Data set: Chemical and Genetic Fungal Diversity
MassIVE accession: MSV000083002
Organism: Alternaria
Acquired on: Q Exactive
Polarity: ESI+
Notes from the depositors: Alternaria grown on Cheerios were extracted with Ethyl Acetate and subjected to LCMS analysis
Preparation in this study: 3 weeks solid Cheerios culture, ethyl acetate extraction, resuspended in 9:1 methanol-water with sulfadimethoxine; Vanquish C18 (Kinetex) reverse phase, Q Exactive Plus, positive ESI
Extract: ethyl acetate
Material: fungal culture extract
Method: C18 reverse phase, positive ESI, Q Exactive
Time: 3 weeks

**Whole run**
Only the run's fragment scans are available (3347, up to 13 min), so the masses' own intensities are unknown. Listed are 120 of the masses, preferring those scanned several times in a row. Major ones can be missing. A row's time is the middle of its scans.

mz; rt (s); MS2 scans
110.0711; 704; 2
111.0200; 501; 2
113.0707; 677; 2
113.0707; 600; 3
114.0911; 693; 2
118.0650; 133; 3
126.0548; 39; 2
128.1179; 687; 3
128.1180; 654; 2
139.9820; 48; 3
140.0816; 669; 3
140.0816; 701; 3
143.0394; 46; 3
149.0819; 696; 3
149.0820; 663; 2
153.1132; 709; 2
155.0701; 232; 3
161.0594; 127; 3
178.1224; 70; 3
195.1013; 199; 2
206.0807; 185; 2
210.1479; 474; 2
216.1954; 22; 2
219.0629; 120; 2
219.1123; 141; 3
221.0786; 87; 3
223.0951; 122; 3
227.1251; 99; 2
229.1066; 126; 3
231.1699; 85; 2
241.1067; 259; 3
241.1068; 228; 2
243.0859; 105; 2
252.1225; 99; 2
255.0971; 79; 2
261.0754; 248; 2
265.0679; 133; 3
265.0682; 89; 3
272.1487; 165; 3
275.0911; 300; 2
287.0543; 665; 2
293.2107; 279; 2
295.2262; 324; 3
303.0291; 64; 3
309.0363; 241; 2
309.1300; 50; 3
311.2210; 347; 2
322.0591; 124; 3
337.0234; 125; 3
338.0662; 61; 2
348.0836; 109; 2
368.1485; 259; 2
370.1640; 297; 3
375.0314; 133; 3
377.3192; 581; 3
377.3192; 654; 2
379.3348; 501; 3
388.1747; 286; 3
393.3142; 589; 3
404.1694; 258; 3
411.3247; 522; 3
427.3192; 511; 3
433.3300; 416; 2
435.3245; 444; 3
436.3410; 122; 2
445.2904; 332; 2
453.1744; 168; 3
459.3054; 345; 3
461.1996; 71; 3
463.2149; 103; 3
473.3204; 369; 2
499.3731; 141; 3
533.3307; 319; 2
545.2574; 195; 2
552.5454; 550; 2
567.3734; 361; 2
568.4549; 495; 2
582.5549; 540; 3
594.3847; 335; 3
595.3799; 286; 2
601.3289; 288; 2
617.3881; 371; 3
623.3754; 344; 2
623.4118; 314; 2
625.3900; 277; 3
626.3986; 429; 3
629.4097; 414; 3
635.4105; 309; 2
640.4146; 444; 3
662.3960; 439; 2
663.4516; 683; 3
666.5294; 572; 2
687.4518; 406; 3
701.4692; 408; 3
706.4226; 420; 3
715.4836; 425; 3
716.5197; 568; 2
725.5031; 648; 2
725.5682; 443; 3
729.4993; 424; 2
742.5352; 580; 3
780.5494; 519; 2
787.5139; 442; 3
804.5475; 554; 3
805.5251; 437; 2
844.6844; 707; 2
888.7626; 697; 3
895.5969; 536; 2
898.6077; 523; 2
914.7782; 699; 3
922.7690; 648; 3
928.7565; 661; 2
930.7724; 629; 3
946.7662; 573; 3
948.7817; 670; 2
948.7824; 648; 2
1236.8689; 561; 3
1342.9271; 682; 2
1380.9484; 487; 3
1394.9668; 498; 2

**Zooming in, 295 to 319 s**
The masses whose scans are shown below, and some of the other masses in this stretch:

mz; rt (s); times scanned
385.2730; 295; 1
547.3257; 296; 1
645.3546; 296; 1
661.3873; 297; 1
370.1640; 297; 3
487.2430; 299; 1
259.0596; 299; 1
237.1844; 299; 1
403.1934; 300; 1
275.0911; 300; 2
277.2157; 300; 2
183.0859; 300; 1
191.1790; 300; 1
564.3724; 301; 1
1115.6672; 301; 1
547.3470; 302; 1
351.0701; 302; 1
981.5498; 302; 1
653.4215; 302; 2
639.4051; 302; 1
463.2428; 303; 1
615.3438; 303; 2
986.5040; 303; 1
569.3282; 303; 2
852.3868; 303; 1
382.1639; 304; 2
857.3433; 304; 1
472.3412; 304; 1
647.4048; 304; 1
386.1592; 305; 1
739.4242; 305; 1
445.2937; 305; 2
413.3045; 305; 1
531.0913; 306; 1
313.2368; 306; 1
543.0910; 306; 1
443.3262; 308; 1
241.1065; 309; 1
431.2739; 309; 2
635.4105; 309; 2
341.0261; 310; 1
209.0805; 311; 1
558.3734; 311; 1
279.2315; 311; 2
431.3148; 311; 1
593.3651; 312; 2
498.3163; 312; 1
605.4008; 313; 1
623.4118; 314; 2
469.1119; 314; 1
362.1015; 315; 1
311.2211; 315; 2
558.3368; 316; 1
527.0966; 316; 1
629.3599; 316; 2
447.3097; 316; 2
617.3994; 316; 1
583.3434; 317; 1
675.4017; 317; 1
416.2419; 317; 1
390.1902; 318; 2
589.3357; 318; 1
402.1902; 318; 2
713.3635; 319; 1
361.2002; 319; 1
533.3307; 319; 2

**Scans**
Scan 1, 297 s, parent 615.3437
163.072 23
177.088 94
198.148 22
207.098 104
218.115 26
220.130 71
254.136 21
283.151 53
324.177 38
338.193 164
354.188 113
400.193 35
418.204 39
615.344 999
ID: Unassigned.

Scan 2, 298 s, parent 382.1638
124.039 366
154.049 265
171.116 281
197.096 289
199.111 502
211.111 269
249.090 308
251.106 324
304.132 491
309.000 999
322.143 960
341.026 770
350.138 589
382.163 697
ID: Composition C22H24NO5+; not identified further.
Fragment ions:
382.163 = C22H24NO5+ precursor
350.138 = C21H20NO4+
322.143 = C20H20NO3+
304.132 = C20H18NO2+
251.106 = C17H15O2+
249.090 = C17H13O2+
211.111 = C15H15O+
199.111 = C14H15O+
197.096 = C14H13O+
171.116 = C13H15+
154.049 = C7H8NO3+
124.039 = C6H6NO2+

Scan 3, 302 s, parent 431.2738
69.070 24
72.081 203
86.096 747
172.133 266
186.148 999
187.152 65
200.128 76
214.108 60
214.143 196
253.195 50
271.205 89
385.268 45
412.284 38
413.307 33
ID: Ion C21H39N2O7+, likely [M+H]+ of C21H38N2O7; structure open.
Fragment ions:
385.268 = C20H37N2O5+
271.205 = C19H27O+
253.195 = C19H25+
214.143 = C11H20NO3+
200.128 = C10H18NO3+
186.148 = C10H20NO2+
172.133 = C9H18NO2+
86.096 = C5H12N+
72.081 = C4H10N+

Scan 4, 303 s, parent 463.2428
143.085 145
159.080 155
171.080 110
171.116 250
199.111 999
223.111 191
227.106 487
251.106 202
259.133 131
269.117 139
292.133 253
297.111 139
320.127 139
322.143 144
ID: Fragments with one fitting formula: 171.116 C13H15+, 143.085 C11H11+.

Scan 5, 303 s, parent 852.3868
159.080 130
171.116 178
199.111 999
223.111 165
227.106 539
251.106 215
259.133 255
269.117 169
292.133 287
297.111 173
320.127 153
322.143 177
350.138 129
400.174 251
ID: Fragments with one fitting formula: 171.116 C13H15+.

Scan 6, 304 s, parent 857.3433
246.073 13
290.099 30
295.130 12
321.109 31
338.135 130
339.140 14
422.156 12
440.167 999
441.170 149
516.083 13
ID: Best ion formula, uncertain: C44H54N2NaO14+. This ion alone may not settle the call.
Fragment ions:
440.167 = C22H27NNaO7+
338.135 = C18H21NNaO4+

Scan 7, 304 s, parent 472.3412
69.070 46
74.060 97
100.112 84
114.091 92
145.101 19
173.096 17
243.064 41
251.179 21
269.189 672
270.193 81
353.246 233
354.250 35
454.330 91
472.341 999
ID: Composition C29H46NO4+; not identified further. Class: Steroids and steroid derivatives.
Fragment ions:
472.341 = C29H46NO4+ precursor
454.330 = C29H44NO3+
353.246 = C24H33O2+
269.189 = C19H25O+
243.064 = C14H11O4+
114.091 = C6H12NO+
100.112 = C6H14N+
74.060 = C3H8NO+
69.070 = C5H9+

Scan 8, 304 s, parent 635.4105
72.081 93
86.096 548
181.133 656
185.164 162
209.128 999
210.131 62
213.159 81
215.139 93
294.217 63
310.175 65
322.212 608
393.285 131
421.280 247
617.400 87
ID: Ion C32H55N6O7+, likely [M+H]+ of C32H54N6O7; structure open.
Fragment ions:
617.400 = C32H53N6O6+
421.280 = C22H37N4O4+
322.212 = C17H28N3O3+
310.175 = C15H24N3O4+
294.217 = C16H28N3O2+
215.139 = C10H19N2O3+
213.159 = C11H21N2O2+
209.128 = C11H17N2O2+
185.164 = C10H21N2O+
181.133 = C10H17N2O+
86.096 = C5H12N+
72.081 = C4H10N+

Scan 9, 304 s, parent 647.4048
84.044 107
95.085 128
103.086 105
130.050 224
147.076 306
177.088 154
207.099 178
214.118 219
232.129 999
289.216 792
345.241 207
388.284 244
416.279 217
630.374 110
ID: Fragments with one fitting formula: 147.076 C5H11N2O3+, 130.050 C5H8NO3+, 103.086 C4H11N2O+, 95.085 C7H11+, 84.044 C4H6NO+.

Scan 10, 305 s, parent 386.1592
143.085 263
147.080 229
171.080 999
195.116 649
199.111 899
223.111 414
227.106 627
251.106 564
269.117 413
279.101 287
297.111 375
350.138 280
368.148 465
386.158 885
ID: Composition C21H24NO6+; not identified further.
Fragment ions:
386.158 = C21H24NO6+ precursor
368.148 = C21H22NO5+
350.138 = C21H20NO4+
297.111 = C18H17O4+
279.101 = C18H15O3+
269.117 = C17H17O3+
251.106 = C17H15O2+
227.106 = C15H15O2+
223.111 = C16H15O+
199.111 = C14H15O+
195.116 = C15H15+
171.080 = C12H11O+
147.080 = C10H11O+
143.085 = C11H11+

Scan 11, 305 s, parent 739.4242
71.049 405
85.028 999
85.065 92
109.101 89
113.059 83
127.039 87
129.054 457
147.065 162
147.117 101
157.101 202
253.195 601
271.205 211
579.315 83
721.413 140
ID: Tentatively CC1OC(OC2C(OC3CCC4(C)C(=CCC5C4CCC4(C)C5CC5OC6(CCC(CO)CO6)C(C)C54)C3)OC(CO)C(O)C2O)C(O)C(O)C1O or a related isomer (C39H62O13, [M+H]+).
Fragment ions:
721.413 = C39H61O12+
579.315 = C31H47O10+
271.205 = C19H27O+
253.195 = C19H25+
157.101 = C12H13+
147.117 = C11H15+
147.065 = C6H11O4+
129.054 = C6H9O3+
127.039 = C6H7O3+
113.059 = C6H9O2+
109.101 = C8H13+
85.065 = C5H9O+
85.028 = C4H5O2+
71.049 = C4H7O+

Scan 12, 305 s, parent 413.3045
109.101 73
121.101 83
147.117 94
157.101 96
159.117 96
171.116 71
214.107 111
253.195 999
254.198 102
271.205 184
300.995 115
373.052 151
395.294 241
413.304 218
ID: Composition C27H41O3+; not identified further. Class: Steroids and steroid derivatives.
Fragment ions:
413.304 = C27H41O3+ precursor
395.294 = C27H39O2+
271.205 = C19H27O+
253.195 = C19H25+
171.116 = C13H15+
159.117 = C12H15+
157.101 = C12H13+
147.117 = C11H15+
121.101 = C9H13+
109.101 = C8H13+

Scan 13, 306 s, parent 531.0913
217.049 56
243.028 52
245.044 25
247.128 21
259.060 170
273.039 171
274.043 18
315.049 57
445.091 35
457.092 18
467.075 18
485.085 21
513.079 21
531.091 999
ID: Ion C28H19O11+, likely [M+H]+ of C28H18O11; structure open.
Candidates for C28H18O11 [M+H]+, with the chance of each:
dialtenuisol, COc1cc(O)c2c(=O)oc3c(-c4c(O)cc5c(c4O)c(=O)oc4cc(O)cc(C)c45)c(O)c(O)cc3c2c1 (0.16)
none of these (0.84)
Fragment ions:
531.091 = C28H19O11+ precursor
513.079 = C28H17O10+
485.085 = C27H17O9+
467.075 = C27H15O8+
457.092 = C26H17O8+
445.091 = C25H17O8+
315.049 = C16H11O7+
273.039 = C14H9O6+
259.060 = C14H11O5+
245.044 = C13H9O5+
243.028 = C13H7O5+
217.049 = C12H9O4+

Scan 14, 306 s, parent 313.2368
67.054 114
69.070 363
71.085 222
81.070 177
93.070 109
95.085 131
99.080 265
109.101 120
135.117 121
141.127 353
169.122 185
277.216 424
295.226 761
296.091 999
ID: Ion C18H33O4+, likely [M+H]+ of C18H32O4; structure open.
Fragment ions:
295.226 = C18H31O3+
277.216 = C18H29O2+
169.122 = C10H17O2+
141.127 = C9H17O+
135.117 = C10H15+
109.101 = C8H13+
99.080 = C6H11O+
95.085 = C7H11+
93.070 = C7H9+
81.070 = C6H9+
71.085 = C5H11+
69.070 = C5H9+
67.054 = C5H7+

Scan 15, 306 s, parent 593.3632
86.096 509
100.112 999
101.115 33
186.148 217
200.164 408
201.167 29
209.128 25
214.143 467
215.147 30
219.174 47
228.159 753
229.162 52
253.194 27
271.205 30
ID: Fragments with one fitting formula: 100.112 C6H14N+, 86.096 C5H12N+. Possible markers: 86.096 (leucine or isoleucine immonium).

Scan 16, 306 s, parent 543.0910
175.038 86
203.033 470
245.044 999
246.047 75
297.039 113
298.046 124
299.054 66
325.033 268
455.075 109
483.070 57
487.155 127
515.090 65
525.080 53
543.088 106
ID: Ion C29H19O11+, likely [M+H]+ of C29H18O11; structure open.
Fragment ions:
543.088 = C29H19O11+ precursor
525.080 = C29H17O10+
483.070 = C27H15O9+
455.075 = C26H15O8+
325.033 = C17H9O7+
299.054 = C16H11O6+
298.046 = C16H10O6+•
297.039 = C16H9O6+
245.044 = C13H9O5+
203.033 = C11H7O4+
175.038 = C10H7O3+

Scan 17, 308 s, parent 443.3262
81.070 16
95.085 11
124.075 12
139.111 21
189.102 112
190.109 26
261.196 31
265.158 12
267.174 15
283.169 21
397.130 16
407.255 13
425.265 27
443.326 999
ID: Best ion formula, uncertain: C27H43N2O3+.
Fragment ions:
443.326 = C27H43N2O3+ precursor
283.169 = C19H23O2+
267.174 = C19H23O+
261.196 = C16H25N2O+
190.109 = C11H14N2O+•
189.102 = C11H13N2O+
139.111 = C9H15O+
124.075 = C7H10NO+
95.085 = C7H11+
81.070 = C6H9+

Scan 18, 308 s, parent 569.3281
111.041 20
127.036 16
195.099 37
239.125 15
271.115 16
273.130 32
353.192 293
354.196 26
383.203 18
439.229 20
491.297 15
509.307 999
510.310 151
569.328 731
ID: Ion C28H50NaO10+, likely [M+Na]+ of C28H50O10; structure open.
Candidates for C28H50O10 [M+Na]+, with the chance of each:
Cosmosporaside H, CC(=O)OC(CC(O)C(C)(O)CCC=C(C)C)C(C)=CCOC(C(O)CO)C(O)C(CO)OCC=C(C)C (0.18)
none of these (0.82)
Fragment ions:
569.328 = C28H50NaO10+ precursor
509.307 = C26H46NaO8+
353.192 = C17H30NaO6+

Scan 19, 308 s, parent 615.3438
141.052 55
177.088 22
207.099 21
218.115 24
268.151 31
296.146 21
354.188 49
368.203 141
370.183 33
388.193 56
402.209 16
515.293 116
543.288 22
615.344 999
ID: Unassigned.

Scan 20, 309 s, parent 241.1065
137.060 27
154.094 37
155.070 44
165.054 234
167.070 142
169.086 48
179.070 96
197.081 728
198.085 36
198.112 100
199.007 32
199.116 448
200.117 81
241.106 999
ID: Ion C12H17O5+, likely [M+H]+ of C12H16O5; structure open.
Candidates for C12H16O5 [M+H]+, with the chance of each:
COC(=O)C1=C2CCC3(CC2OC1)OCCO3 (0.12)
COC(=O)C1C(=O)CC2CC3(CC21)OCCO3 (0.08)
COc1c2c(oc(=O)c1C)C(C)(O)C(C)OC2 (in silico) (0.06)
COC(=O)C1=CC(C)CC(=O)C1C1OCCO1 (0.06)
COC1=CC(=O)OC12CCC1(CC2)OCCO1 (0.03)
none of these (0.65)
Fragment ions:
241.106 = C12H17O5+ precursor
197.081 = C10H13O4+
179.070 = C10H11O3+
169.086 = C9H13O3+
167.070 = C9H11O3+
165.054 = C9H9O3+
155.070 = C8H11O3+

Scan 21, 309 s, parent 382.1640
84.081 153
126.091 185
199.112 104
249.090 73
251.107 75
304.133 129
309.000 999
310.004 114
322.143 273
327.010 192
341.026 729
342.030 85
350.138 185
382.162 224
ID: Composition C22H24NO5+; not identified further. Much of the strong signal is not assigned to this ion.

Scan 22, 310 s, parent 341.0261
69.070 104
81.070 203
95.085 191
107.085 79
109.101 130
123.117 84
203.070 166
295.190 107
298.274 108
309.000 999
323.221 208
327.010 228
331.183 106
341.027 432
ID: Composition C15H10NaO8+; not identified further. This ion alone may not settle the call.

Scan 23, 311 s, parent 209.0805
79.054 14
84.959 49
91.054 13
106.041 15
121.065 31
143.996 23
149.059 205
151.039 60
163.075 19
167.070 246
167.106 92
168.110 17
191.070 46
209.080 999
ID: Best ion formula, uncertain: C11H13O4+.
Candidates for C11H12O4 [M+H]+, with the chance of each:
2,5-dihydroxy-2,8-dimethyl-3H-chromen-4-one, Cc1ccc(O)c2c1OC(C)(O)CC2=O (0.05)
4-hydroxy-4-(2-hydroxy-5-methoxyphenyl)but-3-en-2-one, COc1ccc(O)c(C(O)=CC(C)=O)c1 (0.04)
Cc1cc(O)cc2c1C(=O)CC(C)(O)O2 (in silico) (0.03)
none of these (0.88)
Fragment ions:
209.080 = C11H13O4+ precursor
191.070 = C11H11O3+
167.070 = C9H11O3+
163.075 = C10H11O2+
151.039 = C8H7O3+
149.059 = C9H9O2+
121.065 = C8H9O+
91.054 = C7H7+
79.054 = C6H7+

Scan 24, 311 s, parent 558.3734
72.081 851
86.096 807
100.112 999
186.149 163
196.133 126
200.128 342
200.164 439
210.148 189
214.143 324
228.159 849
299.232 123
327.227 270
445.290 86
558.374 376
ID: Composition C28H52N3O8+; not identified further.
Fragment ions:
558.374 = C28H52N3O8+ precursor
445.290 = C22H41N2O7+
327.227 = C17H31N2O4+
299.232 = C16H31N2O3+
228.159 = C12H22NO3+
214.143 = C11H20NO3+
210.148 = C12H20NO2+
200.164 = C11H22NO2+
200.128 = C10H18NO3+
196.133 = C11H18NO2+
186.149 = C10H20NO2+
100.112 = C6H14N+
86.096 = C5H12N+
72.081 = C4H10N+

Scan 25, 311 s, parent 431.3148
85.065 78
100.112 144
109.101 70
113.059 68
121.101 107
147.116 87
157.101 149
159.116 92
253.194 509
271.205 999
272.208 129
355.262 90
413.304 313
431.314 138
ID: Composition C27H43O4+; not identified further.
Fragment ions:
431.314 = C27H43O4+ precursor
413.304 = C27H41O3+
355.262 = C24H35O2+
271.205 = C19H27O+
253.194 = C19H25+
159.116 = C12H15+
157.101 = C12H13+
147.116 = C11H15+
121.101 = C9H13+
113.059 = C6H9O2+
109.101 = C8H13+
85.065 = C5H9O+

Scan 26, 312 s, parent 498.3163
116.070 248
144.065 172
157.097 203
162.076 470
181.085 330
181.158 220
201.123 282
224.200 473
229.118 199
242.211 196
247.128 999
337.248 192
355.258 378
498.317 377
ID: Ion C25H44N3O7+, likely [M+H]+ of C25H43N3O7; structure open.
Fragment ions:
498.317 = C25H44N3O7+ precursor
355.258 = C19H35N2O4+
337.248 = C19H33N2O3+
247.128 = C10H19N2O5+
242.211 = C14H28NO2+
229.118 = C10H17N2O4+
224.200 = C14H26NO+
201.123 = C9H17N2O3+
181.158 = C12H21O+
181.085 = C10H13O3+
162.076 = C6H12NO4+
157.097 = C7H13N2O2+
144.065 = C6H10NO3+
116.070 = C5H10NO2+

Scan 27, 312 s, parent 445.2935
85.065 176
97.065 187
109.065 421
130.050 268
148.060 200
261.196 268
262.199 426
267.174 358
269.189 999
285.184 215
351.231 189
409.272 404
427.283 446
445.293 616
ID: Precursor loses H2O to 427.283, 2 H2O to 409.272. Fragments with one fitting formula: 130.050 C5H8NO3+, 109.065 C7H9O+, 97.065 C6H9O+, 85.065 C5H9O+.

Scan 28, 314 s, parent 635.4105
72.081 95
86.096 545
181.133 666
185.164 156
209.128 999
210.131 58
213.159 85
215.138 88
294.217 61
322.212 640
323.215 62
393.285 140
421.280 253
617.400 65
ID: Ion C32H55N6O7+, likely [M+H]+ of C32H54N6O7; structure open.
Fragment ions:
617.400 = C32H53N6O6+
421.280 = C22H37N4O4+
322.212 = C17H28N3O3+
294.217 = C16H28N3O2+
215.138 = C10H19N2O3+
213.159 = C11H21N2O2+
209.128 = C11H17N2O2+
185.164 = C10H21N2O+
181.133 = C10H17N2O+
86.096 = C5H12N+
72.081 = C4H10N+

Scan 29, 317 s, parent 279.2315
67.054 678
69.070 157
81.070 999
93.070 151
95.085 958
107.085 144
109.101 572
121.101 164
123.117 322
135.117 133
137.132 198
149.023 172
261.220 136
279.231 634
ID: Composition C18H31O2+; not identified further.
Fragment ions:
279.231 = C18H31O2+ precursor
261.220 = C18H29O+
137.132 = C10H17+
135.117 = C10H15+
123.117 = C9H15+
121.101 = C9H13+
109.101 = C8H13+
107.085 = C8H11+
95.085 = C7H11+
93.070 = C7H9+
81.070 = C6H9+
69.070 = C5H9+
67.054 = C5H7+

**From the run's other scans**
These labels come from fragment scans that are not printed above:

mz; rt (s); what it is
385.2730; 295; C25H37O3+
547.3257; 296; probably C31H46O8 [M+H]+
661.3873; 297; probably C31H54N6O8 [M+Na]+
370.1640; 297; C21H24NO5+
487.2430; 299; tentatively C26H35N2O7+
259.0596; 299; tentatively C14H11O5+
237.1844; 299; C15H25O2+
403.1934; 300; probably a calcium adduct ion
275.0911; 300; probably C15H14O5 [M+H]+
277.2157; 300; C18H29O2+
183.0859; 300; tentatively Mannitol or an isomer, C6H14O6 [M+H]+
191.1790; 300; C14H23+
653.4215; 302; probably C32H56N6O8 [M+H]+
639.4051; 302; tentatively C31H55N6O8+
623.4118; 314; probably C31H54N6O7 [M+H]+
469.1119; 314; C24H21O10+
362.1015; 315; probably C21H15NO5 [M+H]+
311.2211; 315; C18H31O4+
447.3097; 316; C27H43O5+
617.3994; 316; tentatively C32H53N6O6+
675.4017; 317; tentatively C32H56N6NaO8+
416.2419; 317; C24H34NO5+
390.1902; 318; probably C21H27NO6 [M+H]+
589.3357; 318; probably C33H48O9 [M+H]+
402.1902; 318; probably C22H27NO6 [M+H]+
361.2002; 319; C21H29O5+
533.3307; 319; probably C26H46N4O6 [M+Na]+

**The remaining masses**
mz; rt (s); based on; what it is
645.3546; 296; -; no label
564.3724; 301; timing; probably [M+NH4]+ of the molecule that gives 569.3282 (C28H50O10)
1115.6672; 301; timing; probably [2M+Na]+ of the molecule that gives 569.3282 (C28H50O10)
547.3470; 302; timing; probably [M+H]+ of the molecule that gives 569.3282 (C28H50O10)
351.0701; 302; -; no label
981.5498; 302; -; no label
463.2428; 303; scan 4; no label
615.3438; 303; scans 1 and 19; no label
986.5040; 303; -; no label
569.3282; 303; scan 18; probably C28H50O10 [M+Na]+
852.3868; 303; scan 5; no label
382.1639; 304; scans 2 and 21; C22H24NO5+
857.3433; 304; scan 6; tentatively C44H54N2NaO14+
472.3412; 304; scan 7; C29H46NO4+
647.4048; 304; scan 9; no label
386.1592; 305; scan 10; C21H24NO6+
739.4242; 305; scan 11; tentatively CC1OC(OC2C(OC3CCC4(C)C(=CCC5C4CCC4(C)C5CC5OC6(CCC(CO)CO6)C(C)C54)C3)OC(CO)C(O)C2O)C(O)C(O)C1O or an isomer, C39H62O13 [M+H]+
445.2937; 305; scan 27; no label
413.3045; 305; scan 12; C27H41O3+
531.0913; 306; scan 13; probably C28H18O11 [M+H]+
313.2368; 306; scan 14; probably C18H32O4 [M+H]+
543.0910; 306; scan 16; probably C29H18O11 [M+H]+
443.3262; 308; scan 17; tentatively C27H43N2O3+
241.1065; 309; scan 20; probably C12H16O5 [M+H]+
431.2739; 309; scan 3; probably C21H38N2O7 [M+H]+
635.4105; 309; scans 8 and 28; probably C32H54N6O7 [M+H]+
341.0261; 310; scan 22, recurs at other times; probably C15H10NaO8+ (perhaps background, or a peak's tail)
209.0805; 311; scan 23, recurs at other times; tentatively C11H13O4+ (perhaps background, or a peak's tail)
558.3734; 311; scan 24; C28H52N3O8+
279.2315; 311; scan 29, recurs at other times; C18H31O2+ (perhaps background, or a peak's tail)
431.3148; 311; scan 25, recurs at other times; C27H43O4+ (perhaps background, or a peak's tail)
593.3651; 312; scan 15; no label
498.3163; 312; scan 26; probably C25H43N3O7 [M+H]+
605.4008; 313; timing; probably [M+H-H2O]+ of the molecule that gives 623.4118 (C31H54N6O7)
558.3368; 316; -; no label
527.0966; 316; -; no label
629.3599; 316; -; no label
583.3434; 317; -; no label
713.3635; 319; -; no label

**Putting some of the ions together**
- At 303 s, 4 masses probably come from one molecule, C28H50O10: 569.3282 [M+Na]+, 547.3470 [M+H]+, 564.3724 [M+NH4]+ and 1115.6672 [2M+Na]+.
- At 314 s, 2 masses probably come from one molecule, C31H54N6O7: 623.4118 [M+H]+ and 605.4008 [M+H-H2O]+.